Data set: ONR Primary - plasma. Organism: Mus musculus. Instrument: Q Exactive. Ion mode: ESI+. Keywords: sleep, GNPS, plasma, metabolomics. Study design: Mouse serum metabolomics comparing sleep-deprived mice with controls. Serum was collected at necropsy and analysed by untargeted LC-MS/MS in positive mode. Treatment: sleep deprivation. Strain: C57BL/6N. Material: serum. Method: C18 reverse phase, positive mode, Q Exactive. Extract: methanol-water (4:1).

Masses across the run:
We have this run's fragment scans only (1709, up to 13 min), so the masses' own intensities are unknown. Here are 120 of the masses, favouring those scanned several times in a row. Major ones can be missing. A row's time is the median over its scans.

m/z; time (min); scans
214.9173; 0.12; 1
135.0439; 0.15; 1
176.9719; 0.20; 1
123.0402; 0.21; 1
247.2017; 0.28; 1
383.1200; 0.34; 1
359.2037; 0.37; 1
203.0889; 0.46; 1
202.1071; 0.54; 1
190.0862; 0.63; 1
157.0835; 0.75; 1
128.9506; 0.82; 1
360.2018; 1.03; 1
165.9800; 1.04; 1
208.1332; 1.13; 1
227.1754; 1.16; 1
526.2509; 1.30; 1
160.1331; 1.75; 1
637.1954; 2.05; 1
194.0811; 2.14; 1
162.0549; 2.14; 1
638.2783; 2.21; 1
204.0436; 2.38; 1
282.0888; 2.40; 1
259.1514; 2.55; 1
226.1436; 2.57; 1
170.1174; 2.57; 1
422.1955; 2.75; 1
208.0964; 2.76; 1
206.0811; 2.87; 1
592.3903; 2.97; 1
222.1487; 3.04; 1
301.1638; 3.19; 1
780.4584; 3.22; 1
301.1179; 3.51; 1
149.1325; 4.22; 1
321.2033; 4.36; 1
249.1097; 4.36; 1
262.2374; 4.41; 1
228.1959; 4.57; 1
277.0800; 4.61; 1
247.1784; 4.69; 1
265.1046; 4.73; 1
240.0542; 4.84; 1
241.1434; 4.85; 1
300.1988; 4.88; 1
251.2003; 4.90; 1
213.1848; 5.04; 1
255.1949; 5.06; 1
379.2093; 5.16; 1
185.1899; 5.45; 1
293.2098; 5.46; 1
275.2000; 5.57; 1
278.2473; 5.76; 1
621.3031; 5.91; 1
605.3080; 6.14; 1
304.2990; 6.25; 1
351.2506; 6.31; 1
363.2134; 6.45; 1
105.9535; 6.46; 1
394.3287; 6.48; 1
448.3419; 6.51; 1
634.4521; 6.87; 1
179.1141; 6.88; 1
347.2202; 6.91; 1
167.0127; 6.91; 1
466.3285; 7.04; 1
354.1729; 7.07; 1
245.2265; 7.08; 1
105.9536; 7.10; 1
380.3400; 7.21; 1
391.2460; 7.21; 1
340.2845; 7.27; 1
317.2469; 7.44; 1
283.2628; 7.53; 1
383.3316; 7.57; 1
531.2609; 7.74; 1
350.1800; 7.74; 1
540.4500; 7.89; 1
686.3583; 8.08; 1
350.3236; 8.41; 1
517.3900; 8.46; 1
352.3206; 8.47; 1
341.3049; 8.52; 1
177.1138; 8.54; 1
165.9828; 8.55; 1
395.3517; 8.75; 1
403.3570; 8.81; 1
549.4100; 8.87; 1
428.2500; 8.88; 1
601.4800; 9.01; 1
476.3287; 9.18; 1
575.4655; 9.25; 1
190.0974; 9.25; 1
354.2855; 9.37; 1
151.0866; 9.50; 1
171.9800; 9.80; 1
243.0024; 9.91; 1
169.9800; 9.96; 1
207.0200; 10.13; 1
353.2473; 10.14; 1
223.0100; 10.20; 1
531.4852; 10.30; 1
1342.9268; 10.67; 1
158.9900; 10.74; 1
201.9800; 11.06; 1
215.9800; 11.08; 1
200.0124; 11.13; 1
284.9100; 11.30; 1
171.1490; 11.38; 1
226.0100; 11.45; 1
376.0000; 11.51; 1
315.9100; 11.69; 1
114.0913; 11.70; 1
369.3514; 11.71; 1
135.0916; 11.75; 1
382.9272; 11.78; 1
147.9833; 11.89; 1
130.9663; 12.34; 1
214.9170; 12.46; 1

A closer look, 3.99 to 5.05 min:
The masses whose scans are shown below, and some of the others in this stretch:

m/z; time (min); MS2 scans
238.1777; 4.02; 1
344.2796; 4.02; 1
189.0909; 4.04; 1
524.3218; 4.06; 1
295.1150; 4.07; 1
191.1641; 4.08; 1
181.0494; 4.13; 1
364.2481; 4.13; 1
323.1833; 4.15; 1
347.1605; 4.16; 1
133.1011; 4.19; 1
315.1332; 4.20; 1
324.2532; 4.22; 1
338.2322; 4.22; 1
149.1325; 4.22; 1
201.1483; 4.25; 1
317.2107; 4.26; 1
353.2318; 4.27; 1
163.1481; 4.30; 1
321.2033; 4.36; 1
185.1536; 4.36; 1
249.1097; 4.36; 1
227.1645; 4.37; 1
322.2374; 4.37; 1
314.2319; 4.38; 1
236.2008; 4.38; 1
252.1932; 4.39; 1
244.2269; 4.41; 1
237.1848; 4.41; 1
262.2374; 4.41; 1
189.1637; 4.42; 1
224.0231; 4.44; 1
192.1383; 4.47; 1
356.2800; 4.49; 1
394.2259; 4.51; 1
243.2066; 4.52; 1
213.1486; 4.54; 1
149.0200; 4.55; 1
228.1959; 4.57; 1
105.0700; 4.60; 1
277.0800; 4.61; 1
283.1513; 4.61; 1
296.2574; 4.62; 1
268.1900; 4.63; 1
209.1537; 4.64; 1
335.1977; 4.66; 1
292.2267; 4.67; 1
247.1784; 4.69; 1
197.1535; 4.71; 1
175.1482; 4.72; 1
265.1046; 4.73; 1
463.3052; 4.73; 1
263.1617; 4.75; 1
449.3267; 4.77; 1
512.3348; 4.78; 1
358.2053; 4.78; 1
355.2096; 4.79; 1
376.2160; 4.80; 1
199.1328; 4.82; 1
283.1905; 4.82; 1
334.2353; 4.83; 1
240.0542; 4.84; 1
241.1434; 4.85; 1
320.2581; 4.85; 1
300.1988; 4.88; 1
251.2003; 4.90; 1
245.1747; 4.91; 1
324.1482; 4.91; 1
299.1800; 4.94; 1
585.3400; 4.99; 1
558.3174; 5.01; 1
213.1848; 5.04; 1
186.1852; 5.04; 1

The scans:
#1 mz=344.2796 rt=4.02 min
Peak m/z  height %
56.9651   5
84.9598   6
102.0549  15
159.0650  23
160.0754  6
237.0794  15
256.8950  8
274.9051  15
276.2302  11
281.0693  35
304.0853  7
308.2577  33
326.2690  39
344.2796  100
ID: The ion is C19H38NO4+.
Peak formulas, by exact mass: 102.0549 C4H8NO2+ | 159.0650 C7H11O4+ loss of C12H27N | 308.2577 C19H34NO2+ loss of 2 H2O | 326.2690 C19H36NO3+ loss of H2O | 344.2796 precursor

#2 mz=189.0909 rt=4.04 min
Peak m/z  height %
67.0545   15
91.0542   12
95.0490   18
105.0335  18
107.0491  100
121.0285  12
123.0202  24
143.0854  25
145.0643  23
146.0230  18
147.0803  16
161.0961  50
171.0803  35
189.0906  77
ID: The ion is C12H13O2+.
Peak formulas, by exact mass: 67.0545 C5H7+ loss of C7H6O2 | 91.0542 C7H7+ loss of C5H6O2 | 95.0490 C6H7O+ loss of C6H6O | 105.0335 C7H5O+ loss of C5H8O | 107.0491 C7H7O+ loss of C5H6O | 121.0285 C7H5O2+ loss of C5H8 | 143.0854 C11H11+ loss of CH2O2 | 145.0643 C10H9O+ loss of C2H4O | 147.0803 C10H11O+ loss of C2H2O | 161.0961 C11H13O+ loss of CO | 171.0803 C12H11O+ loss of H2O | 189.0906 precursor

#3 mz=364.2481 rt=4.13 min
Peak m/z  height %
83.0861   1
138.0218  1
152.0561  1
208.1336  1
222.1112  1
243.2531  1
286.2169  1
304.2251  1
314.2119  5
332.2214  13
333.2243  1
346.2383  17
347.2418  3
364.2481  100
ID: Ion C21H34NO4+, likely [M+H]+ of C21H33NO4; structure open. Likely class: Prenol lipids.
Possible structures for C21H33NO4 [M+H]+ (probability): CCN1CC2CCC(OC)C34C2CC(C13)C1(O)CC(O)C2CC4C1C2O (in silico) (0.06) | COC1CC2(O)C3CC4C5(C)CCC(O)C4(C4CC1C(O)C42)C3N(C)C5 (in silico) (0.05) | something else (0.89)
Peak formulas, by exact mass: 83.0861 C6H11+ | 208.1336 C12H18NO2+ loss of C9H16O2 | 286.2169 C19H28NO+ loss of C2H6O3 | 314.2119 C20H28NO2+ | 332.2214 C20H30NO3+ loss of CH4O | 346.2383 C21H32NO3+ loss of H2O | 364.2481 precursor

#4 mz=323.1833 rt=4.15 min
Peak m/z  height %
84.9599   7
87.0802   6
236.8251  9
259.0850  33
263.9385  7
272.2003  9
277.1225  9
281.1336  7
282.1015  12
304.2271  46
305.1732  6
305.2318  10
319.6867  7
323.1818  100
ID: Losses from the precursor: H2O to 305.1732. By mass alone: 87.0802 C5H11O+. No formula scored well. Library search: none.

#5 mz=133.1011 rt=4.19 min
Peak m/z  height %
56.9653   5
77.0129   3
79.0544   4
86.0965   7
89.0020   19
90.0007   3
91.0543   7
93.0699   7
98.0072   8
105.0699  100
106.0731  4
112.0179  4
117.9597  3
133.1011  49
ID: The ion is C10H13+.
Peak formulas, by exact mass: 79.0544 C6H7+ loss of C4H6 | 91.0543 C7H7+ loss of C3H6 | 93.0699 C7H9+ loss of C3H4 | 105.0699 C8H9+ loss of C2H4 | 133.1011 precursor

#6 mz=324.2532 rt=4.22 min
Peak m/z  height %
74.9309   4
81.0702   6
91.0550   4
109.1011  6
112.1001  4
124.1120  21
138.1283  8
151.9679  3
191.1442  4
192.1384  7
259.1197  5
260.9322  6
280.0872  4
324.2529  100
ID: The ion is C19H34NO3+.
Possible structures (probability): CC12CC(O)C3C(CCC4CC(O)CCC43C)C1CCC2=O as [M+NH4]+ (0.17) | Oxandrolone, CC12COC(=O)CC1CCC1C2CCC2(C)C1CCC2(C)O as [M+NH4]+ (0.07) | COC(=O)C1N(C(=O)C(C)C)C(C(C)C)CCC12CCCCC2 as [M+H]+ (0.04) | something else (0.72)
Peak formulas, by exact mass: 81.0702 C6H9+ | 91.0550 C7H7+ | 109.1011 C8H13+ | 124.1120 C8H14N+ | 138.1283 C9H16N+ loss of C10H18O3 | 192.1384 C12H18NO+ loss of C7H16O2 | 324.2529 precursor

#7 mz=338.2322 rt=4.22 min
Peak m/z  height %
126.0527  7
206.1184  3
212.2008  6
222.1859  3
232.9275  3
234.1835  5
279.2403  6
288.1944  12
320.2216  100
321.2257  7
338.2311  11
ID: Ion C19H32NO4+, likely [M+H]+ of C19H31NO4; structure open.
Possible structures for C19H31NO4 [M+H]+ (probability): CCCCCC(O)C=Cc1ocnc1CCCCCCC(=O)OC (0.48) | COC1CCC2CC3N(C)CCC4(C(C)C(=O)CCC34O)C2C1O (0.03) | something else (0.49)
Peak formulas, by exact mass: 212.2008 C13H26NO+ loss of C6H6O3 | 320.2216 C19H30NO3+ loss of H2O | 338.2311 precursor

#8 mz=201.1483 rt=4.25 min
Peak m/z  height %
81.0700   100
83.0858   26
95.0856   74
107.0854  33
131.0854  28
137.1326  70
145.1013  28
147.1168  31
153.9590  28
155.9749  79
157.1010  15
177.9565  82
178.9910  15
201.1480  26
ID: Ion C11H21O3+, likely [M+H]+ of C11H20O3; structure open.
Peak formulas, by exact mass: 81.0700 C6H9+ loss of C5H12O3 | 83.0858 C6H11+ loss of C5H10O3 | 95.0856 C7H11+ loss of C4H10O3 | 107.0854 C8H11+ | 131.0854 C10H11+ | 137.1326 C10H17+ loss of CH2O2 + H2O | 147.1168 C11H15+ loss of 3 H2O | 201.1480 precursor

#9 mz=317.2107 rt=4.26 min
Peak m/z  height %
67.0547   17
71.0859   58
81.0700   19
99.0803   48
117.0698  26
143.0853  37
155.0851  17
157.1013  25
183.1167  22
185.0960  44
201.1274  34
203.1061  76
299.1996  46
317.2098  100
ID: The ion is C20H29O3+. Possibly formed in the source.
Peak formulas, by exact mass: 67.0547 C5H7+ | 71.0859 C5H11+ | 81.0700 C6H9+ | 99.0803 C6H11O+ | 117.0698 C9H9+ | 143.0853 C11H11+ loss of C9H18O3 | 155.0851 C12H11+ loss of C8H18O3 | 157.1013 C12H13+ loss of C8H16O3 | 183.1167 C14H15+ loss of C6H14O3 | 185.0960 C13H13O+ loss of C7H16O2 | 201.1274 C14H17O+ loss of C6H12O2 | 203.1061 C13H15O2+ loss of C7H14O | 299.1996 C20H27O2+ loss of H2O | 317.2098 precursor

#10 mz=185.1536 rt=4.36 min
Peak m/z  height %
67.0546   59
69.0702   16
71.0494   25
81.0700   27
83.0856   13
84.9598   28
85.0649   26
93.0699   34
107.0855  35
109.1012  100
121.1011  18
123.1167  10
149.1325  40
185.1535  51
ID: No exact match. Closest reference: 3-hydroxy-4-decenoic acid, CCCCCC=CC(O)CC(=O)O ([M+H-H2O]+ 169.1223), shifted by +16.0313 (+CH4). That gives C11H21O2+. Treat the relationship as a lead only.
Peak formulas, by exact mass: 67.0546 C5H7+ loss of C6H14O2 | 69.0702 C5H9+ loss of C6H12O2 | 71.0494 C4H7O+ loss of C7H14O | 81.0700 C6H9+ loss of C5H12O2 | 83.0856 C6H11+ loss of C5H10O2 | 85.0649 C5H9O+ loss of C6H12O | 93.0699 C7H9+ | 107.0855 C8H11+ | 109.1012 C8H13+ loss of C3H8O2 | 121.1011 C9H13+ | 123.1167 C9H15+ loss of C2H6O2 | 149.1325 C11H17+ loss of 2 H2O | 185.1535 precursor

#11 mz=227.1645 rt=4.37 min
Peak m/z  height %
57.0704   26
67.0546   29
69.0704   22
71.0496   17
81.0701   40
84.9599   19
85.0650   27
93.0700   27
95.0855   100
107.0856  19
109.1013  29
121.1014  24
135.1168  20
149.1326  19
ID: Ion C13H23O3+, likely [M+H]+ of C13H22O3; structure open.
Peak formulas, by exact mass: 57.0704 C4H9+ loss of C9H14O3 | 67.0546 C5H7+ loss of C8H16O3 | 69.0704 C5H9+ loss of C8H14O3 | 71.0496 C4H7O+ loss of C9H16O2 | 81.0701 C6H9+ loss of C7H14O3 | 85.0650 C5H9O+ loss of C8H14O2 | 93.0700 C7H9+ loss of C6H14O3 | 95.0855 C7H11+ loss of C6H12O3 | 107.0856 C8H11+ loss of C5H12O3 | 109.1013 C8H13+ loss of C5H10O3 | 121.1014 C9H13+ loss of C4H10O3 | 135.1168 C10H15+ loss of C3H8O3 | 149.1326 C11H17+ loss of C2H6O3

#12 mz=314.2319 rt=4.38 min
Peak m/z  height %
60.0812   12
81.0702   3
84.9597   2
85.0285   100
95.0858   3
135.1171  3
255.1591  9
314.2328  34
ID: CAR 10:1, C17H31NO4, [M+H]+; acylcarnitine by its class-specific fragments.
Peak formulas, by exact mass: 60.0812 C3H10N+ | 85.0285 C4H5O2+ | 255.1591 C14H23O4+ loss of C3H9N | 314.2328 precursor

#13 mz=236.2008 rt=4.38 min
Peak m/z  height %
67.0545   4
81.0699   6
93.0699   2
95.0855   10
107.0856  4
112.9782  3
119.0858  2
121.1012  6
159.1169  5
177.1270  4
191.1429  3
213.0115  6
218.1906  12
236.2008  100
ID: The ion is C15H26NO+.
Peak formulas, by exact mass: 67.0545 C5H7+ loss of C10H19NO | 81.0699 C6H9+ loss of C9H17NO | 93.0699 C7H9+ loss of C8H17NO | 95.0855 C7H11+ loss of C8H15NO | 107.0856 C8H11+ loss of C7H15NO | 119.0858 C9H11+ loss of C6H15NO | 121.1012 C9H13+ loss of C6H13NO | 159.1169 C12H15+ | 177.1270 C12H17O+ loss of C3H9N | 191.1429 C13H19O+ loss of C2H7N | 218.1906 C15H24N+ loss of H2O | 236.2008 precursor

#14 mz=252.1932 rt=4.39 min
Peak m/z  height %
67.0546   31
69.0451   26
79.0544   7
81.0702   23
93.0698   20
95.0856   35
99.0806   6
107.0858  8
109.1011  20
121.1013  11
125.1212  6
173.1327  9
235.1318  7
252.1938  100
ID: By mass alone: 99.0806 C6H11O+. No formula scored well. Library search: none.

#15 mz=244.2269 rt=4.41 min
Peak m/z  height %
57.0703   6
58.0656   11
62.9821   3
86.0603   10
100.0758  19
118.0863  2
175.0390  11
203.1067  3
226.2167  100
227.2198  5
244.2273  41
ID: Ion C14H30NO2+, likely [M+H]+ of C14H29NO2; structure open.
Peak formulas, by exact mass: 57.0703 C4H9+ loss of C10H21NO2 | 58.0656 C3H8N+ loss of C11H22O2 | 86.0603 C4H8NO+ loss of C10H22O | 100.0758 C5H10NO+ loss of C9H20O | 226.2167 C14H28NO+ loss of H2O | 244.2273 precursor

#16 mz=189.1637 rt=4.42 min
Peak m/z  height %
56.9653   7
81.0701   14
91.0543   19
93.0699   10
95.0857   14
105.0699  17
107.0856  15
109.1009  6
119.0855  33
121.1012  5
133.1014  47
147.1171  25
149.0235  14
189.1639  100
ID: The ion is C14H21+.
Possible structures for C14H22O [M+H-H2O]+ (probability): C=C(C)C1CCC2(C)CCC(O)C=C2C1 (0.07) | CC1(O)CCC2C=CCC3C(C21)C3(C)C (in silico) (0.03) | CC1=CC2(C=CC(C)O2)C(C(C)C)CC1 (0.03) | something else (0.87)
Peak formulas, by exact mass: 81.0701 C6H9+ loss of C8H12 | 91.0543 C7H7+ loss of C7H14 | 93.0699 C7H9+ loss of C7H12 | 95.0857 C7H11+ loss of C7H10 | 105.0699 C8H9+ loss of C6H12 | 107.0856 C8H11+ loss of C6H10 | 109.1009 C8H13+ loss of C6H8 | 119.0855 C9H11+ loss of C5H10 | 121.1012 C9H13+ loss of C5H8 | 133.1014 C10H13+ loss of C4H8 | 147.1171 C11H15+ loss of C3H6 | 189.1639 precursor

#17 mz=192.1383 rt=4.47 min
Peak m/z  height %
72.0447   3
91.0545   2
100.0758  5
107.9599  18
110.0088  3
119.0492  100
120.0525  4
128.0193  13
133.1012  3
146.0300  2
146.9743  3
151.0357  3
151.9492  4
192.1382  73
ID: The ion is C12H18NO+. This scan alone may not settle the call.
Peak formulas, by exact mass: 100.0758 C5H10NO+ loss of C7H8 | 119.0492 C8H7O+ loss of C4H11N | 192.1382 precursor

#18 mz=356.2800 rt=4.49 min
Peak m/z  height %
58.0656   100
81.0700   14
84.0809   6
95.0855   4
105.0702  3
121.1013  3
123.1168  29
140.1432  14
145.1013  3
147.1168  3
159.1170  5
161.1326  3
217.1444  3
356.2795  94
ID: Ion C20H38NO4+, likely [M+H]+ of C20H37NO4; structure open. Likely class: Fatty Acyls.
Possible structures for C20H37NO4 [M+H]+ (probability): COC(=O)CCCCCCCCC(=O)OC1CC(C)(C)NC(C)(C)C1 (in silico) (0.11) | CCC(C)(CC(C)(C)C(=O)OC)C(=O)OC1CC(C)(C)NC(C)(C)C1 (0.03) | something else (0.86)
Peak formulas, by exact mass: 58.0656 C3H8N+ | 81.0700 C6H9+ | 84.0809 C5H10N+ | 123.1168 C9H15+ | 140.1432 C9H18N+ | 159.1170 C12H15+ | 356.2795 precursor

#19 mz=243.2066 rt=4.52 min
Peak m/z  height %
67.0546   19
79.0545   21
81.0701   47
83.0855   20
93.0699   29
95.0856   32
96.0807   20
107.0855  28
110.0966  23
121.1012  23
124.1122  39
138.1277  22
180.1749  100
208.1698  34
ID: Ion C13H27N2O2+, likely [M+NH4]+ of C13H23NO2; structure open.
Possible structures for C13H23NO2 [M+NH4]+ (probability): 12-cyanododecanoic acid, N#CCCCCCCCCCCCC(=O)O (0.32) | something else (0.68)
Peak formulas, by exact mass: 67.0546 C5H7+ loss of C8H20N2O2 | 79.0545 C6H7+ | 81.0701 C6H9+ loss of C7H18N2O2 | 83.0855 C6H11+ loss of C7H16N2O2 | 93.0699 C7H9+ | 95.0856 C7H11+ loss of C6H16N2O2 | 96.0807 C6H10N+ loss of C7H17NO2 | 107.0855 C8H11+ | 110.0966 C7H12N+ loss of C6H15NO2 | 121.1012 C9H13+ | 124.1122 C8H14N+ loss of C5H13NO2 | 138.1277 C9H16N+ loss of C4H11NO2 | 180.1749 C12H22N+ loss of CH5NO2 | 208.1698 C13H22NO+ loss of H2O + NH3

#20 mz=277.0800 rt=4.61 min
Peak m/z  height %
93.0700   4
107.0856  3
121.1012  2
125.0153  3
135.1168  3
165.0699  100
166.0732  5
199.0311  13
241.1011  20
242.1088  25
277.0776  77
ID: Best ion formula, uncertain: C19H14Cl+.
Peak formulas, by exact mass: 165.0699 C13H9+ loss of C6H5Cl | 199.0311 C13H8Cl+ loss of C6H6 | 241.1011 C19H13+ loss of HCl | 242.1088 C19H14+• | 277.0776 precursor

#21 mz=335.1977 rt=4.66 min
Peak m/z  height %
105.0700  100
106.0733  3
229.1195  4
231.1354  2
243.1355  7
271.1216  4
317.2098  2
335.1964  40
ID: Ion C19H23N6+, likely [M+H]+ of C19H22N6; structure open.
Possible structures for C19H22N6 [M+H]+ (probability): 2-N,4-N-bis(2-phenylethyl)-1,3,5-triazine-2,4,6-triamine, Nc1nc(NCCc2ccccc2)nc(NCCc2ccccc2)n1 (0.05) | Cc1ccccc1CNc1nc(N)nc(NCc2ccccc2C)n1 (in silico) (0.05) | Cc1ccc(CNc2nc(N)nc(NCc3ccc(C)cc3)n2)cc1 (in silico) (0.03) | something else (0.87)
Peak formulas, by exact mass: 105.0700 C8H9+ | 243.1355 C12H15N6+ loss of C7H8 | 335.1964 precursor

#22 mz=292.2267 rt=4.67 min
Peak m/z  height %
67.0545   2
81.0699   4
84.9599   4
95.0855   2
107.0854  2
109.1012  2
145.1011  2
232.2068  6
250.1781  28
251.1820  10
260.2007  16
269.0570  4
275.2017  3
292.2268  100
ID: Best ion formula, uncertain: C18H30NO2+. This scan alone may not settle the call.

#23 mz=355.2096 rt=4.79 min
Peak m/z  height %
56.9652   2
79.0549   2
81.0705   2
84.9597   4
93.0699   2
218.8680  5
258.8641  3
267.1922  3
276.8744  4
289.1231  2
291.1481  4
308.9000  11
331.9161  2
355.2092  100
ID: By mass alone: 93.0699 C7H9+, 81.0705 C6H9+. No formula scored well. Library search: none.

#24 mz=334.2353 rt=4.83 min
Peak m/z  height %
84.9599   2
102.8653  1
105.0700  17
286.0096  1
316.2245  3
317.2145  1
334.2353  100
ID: Losses from the precursor: H2O to 316.2245. By mass alone: 105.0700 C8H9+. No formula scored well. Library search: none.

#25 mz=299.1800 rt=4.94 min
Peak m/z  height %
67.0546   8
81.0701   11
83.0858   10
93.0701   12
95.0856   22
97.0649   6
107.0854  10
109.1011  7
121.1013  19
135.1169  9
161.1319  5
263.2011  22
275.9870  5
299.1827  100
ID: By mass alone: 161.1319 C12H17+, 135.1169 C10H15+, 121.1013 C9H13+, 109.1011 C8H13+, 107.0854 C8H11+, 97.0649 C6H9O+, 95.0856 C7H11+, 93.0701 C7H9+, 83.0858 C6H11+, 81.0701 C6H9+, 67.0546 C5H7+. No formula scored well. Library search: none.

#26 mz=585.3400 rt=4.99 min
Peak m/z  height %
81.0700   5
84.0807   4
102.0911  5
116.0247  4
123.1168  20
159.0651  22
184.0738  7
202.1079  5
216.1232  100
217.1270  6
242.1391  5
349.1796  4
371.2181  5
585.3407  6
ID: Best ion formula, uncertain: C29H49N2O10+.
Peak formulas, by exact mass: 81.0700 C6H9+ | 84.0807 C5H10N+ | 102.0911 C5H12NO+ | 123.1168 C9H15+ | 159.0651 C7H11O4+ | 202.1079 C9H16NO4+ | 216.1232 C10H18NO4+ | 242.1391 C12H20NO4+ | 371.2181 C18H31N2O6+ | 585.3407 precursor

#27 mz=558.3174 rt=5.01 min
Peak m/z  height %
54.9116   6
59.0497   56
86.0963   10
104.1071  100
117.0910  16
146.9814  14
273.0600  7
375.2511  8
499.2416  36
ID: Ion C26H50NNaO8P+, likely [M+Na]+ of C26H50NO8P; structure open. Likely class: Glycerophospholipids. This scan alone may not settle the call.
Peak formulas, by exact mass: 59.0497 C3H7O+ | 86.0963 C5H12N+ | 104.1071 C5H14NO+ | 117.0910 C6H13O2+ | 146.9814 C2H5NaO4P+ | 375.2511 C21H36NaO4+ loss of C5H14NO4P | 499.2416 C23H41NaO8P+ loss of C3H9N

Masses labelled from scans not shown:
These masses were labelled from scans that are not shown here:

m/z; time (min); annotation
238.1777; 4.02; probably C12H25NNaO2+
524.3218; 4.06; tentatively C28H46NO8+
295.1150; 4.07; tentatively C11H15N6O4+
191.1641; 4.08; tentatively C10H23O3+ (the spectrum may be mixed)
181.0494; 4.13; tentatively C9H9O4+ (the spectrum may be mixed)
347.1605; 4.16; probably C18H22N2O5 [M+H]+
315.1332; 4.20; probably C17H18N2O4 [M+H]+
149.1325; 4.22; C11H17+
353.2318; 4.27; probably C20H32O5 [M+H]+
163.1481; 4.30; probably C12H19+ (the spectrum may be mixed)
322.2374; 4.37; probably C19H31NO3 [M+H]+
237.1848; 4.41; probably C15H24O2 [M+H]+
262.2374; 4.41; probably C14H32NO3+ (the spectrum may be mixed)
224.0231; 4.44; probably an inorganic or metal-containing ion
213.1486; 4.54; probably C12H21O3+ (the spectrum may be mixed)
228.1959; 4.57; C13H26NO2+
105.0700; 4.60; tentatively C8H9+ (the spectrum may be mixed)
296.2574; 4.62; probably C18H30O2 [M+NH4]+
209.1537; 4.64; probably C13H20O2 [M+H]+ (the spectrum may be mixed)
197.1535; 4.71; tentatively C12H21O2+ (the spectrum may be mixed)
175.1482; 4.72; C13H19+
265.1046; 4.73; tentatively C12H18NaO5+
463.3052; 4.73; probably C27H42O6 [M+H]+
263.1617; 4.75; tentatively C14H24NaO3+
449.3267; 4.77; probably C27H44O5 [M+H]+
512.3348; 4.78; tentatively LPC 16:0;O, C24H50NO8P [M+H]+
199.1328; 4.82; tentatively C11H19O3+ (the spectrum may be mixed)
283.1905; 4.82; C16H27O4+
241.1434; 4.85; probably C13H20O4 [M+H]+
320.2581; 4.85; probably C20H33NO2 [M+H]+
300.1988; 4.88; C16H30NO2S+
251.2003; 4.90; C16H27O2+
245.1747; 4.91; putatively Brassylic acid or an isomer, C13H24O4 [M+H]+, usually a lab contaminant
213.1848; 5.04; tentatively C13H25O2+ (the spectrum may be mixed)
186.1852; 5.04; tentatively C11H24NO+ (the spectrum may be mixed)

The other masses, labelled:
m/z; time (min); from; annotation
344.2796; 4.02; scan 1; C19H38NO4+
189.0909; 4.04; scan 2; C12H13O2+
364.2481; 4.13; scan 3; probably C21H33NO4 [M+H]+
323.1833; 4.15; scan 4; unassigned
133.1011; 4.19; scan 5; C10H13+
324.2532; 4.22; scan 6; C19H34NO3+
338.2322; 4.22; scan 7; probably C19H31NO4 [M+H]+
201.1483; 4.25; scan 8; probably C11H20O3 [M+H]+
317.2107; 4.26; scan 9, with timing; probably [M+H-2H2O]+ of the molecule that gives 353.2318 (C20H32O5)
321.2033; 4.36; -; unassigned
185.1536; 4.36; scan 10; C11H21O2+
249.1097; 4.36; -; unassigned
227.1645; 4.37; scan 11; probably C13H22O3 [M+H]+
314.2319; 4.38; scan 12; CAR 10:1, C17H31NO4 [M+H]+
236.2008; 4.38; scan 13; C15H26NO+
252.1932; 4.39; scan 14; unassigned
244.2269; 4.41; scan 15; probably C14H29NO2 [M+H]+
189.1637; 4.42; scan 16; C14H21+
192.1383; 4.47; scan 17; probably C12H18NO+
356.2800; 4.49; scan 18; probably C20H37NO4 [M+H]+
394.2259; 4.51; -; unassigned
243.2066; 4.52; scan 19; probably C13H23NO2 [M+NH4]+
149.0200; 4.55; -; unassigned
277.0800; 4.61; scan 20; tentatively C19H14Cl+
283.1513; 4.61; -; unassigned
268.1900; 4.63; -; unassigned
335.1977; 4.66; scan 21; probably C19H22N6 [M+H]+
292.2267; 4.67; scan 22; tentatively C18H30NO2+
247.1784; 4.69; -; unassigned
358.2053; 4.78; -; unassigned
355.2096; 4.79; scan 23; unassigned
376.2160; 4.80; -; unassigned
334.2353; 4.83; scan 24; unassigned
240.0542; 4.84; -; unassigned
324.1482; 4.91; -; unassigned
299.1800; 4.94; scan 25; unassigned
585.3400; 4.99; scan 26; tentatively C29H49N2O10+
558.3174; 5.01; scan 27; probably C26H50NO8P [M+Na]+

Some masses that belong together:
- At 4.27 min, 2 masses probably come from one molecule, C20H32O5: 353.2318 [M+H]+ and 317.2107 [M+H-2H2O]+.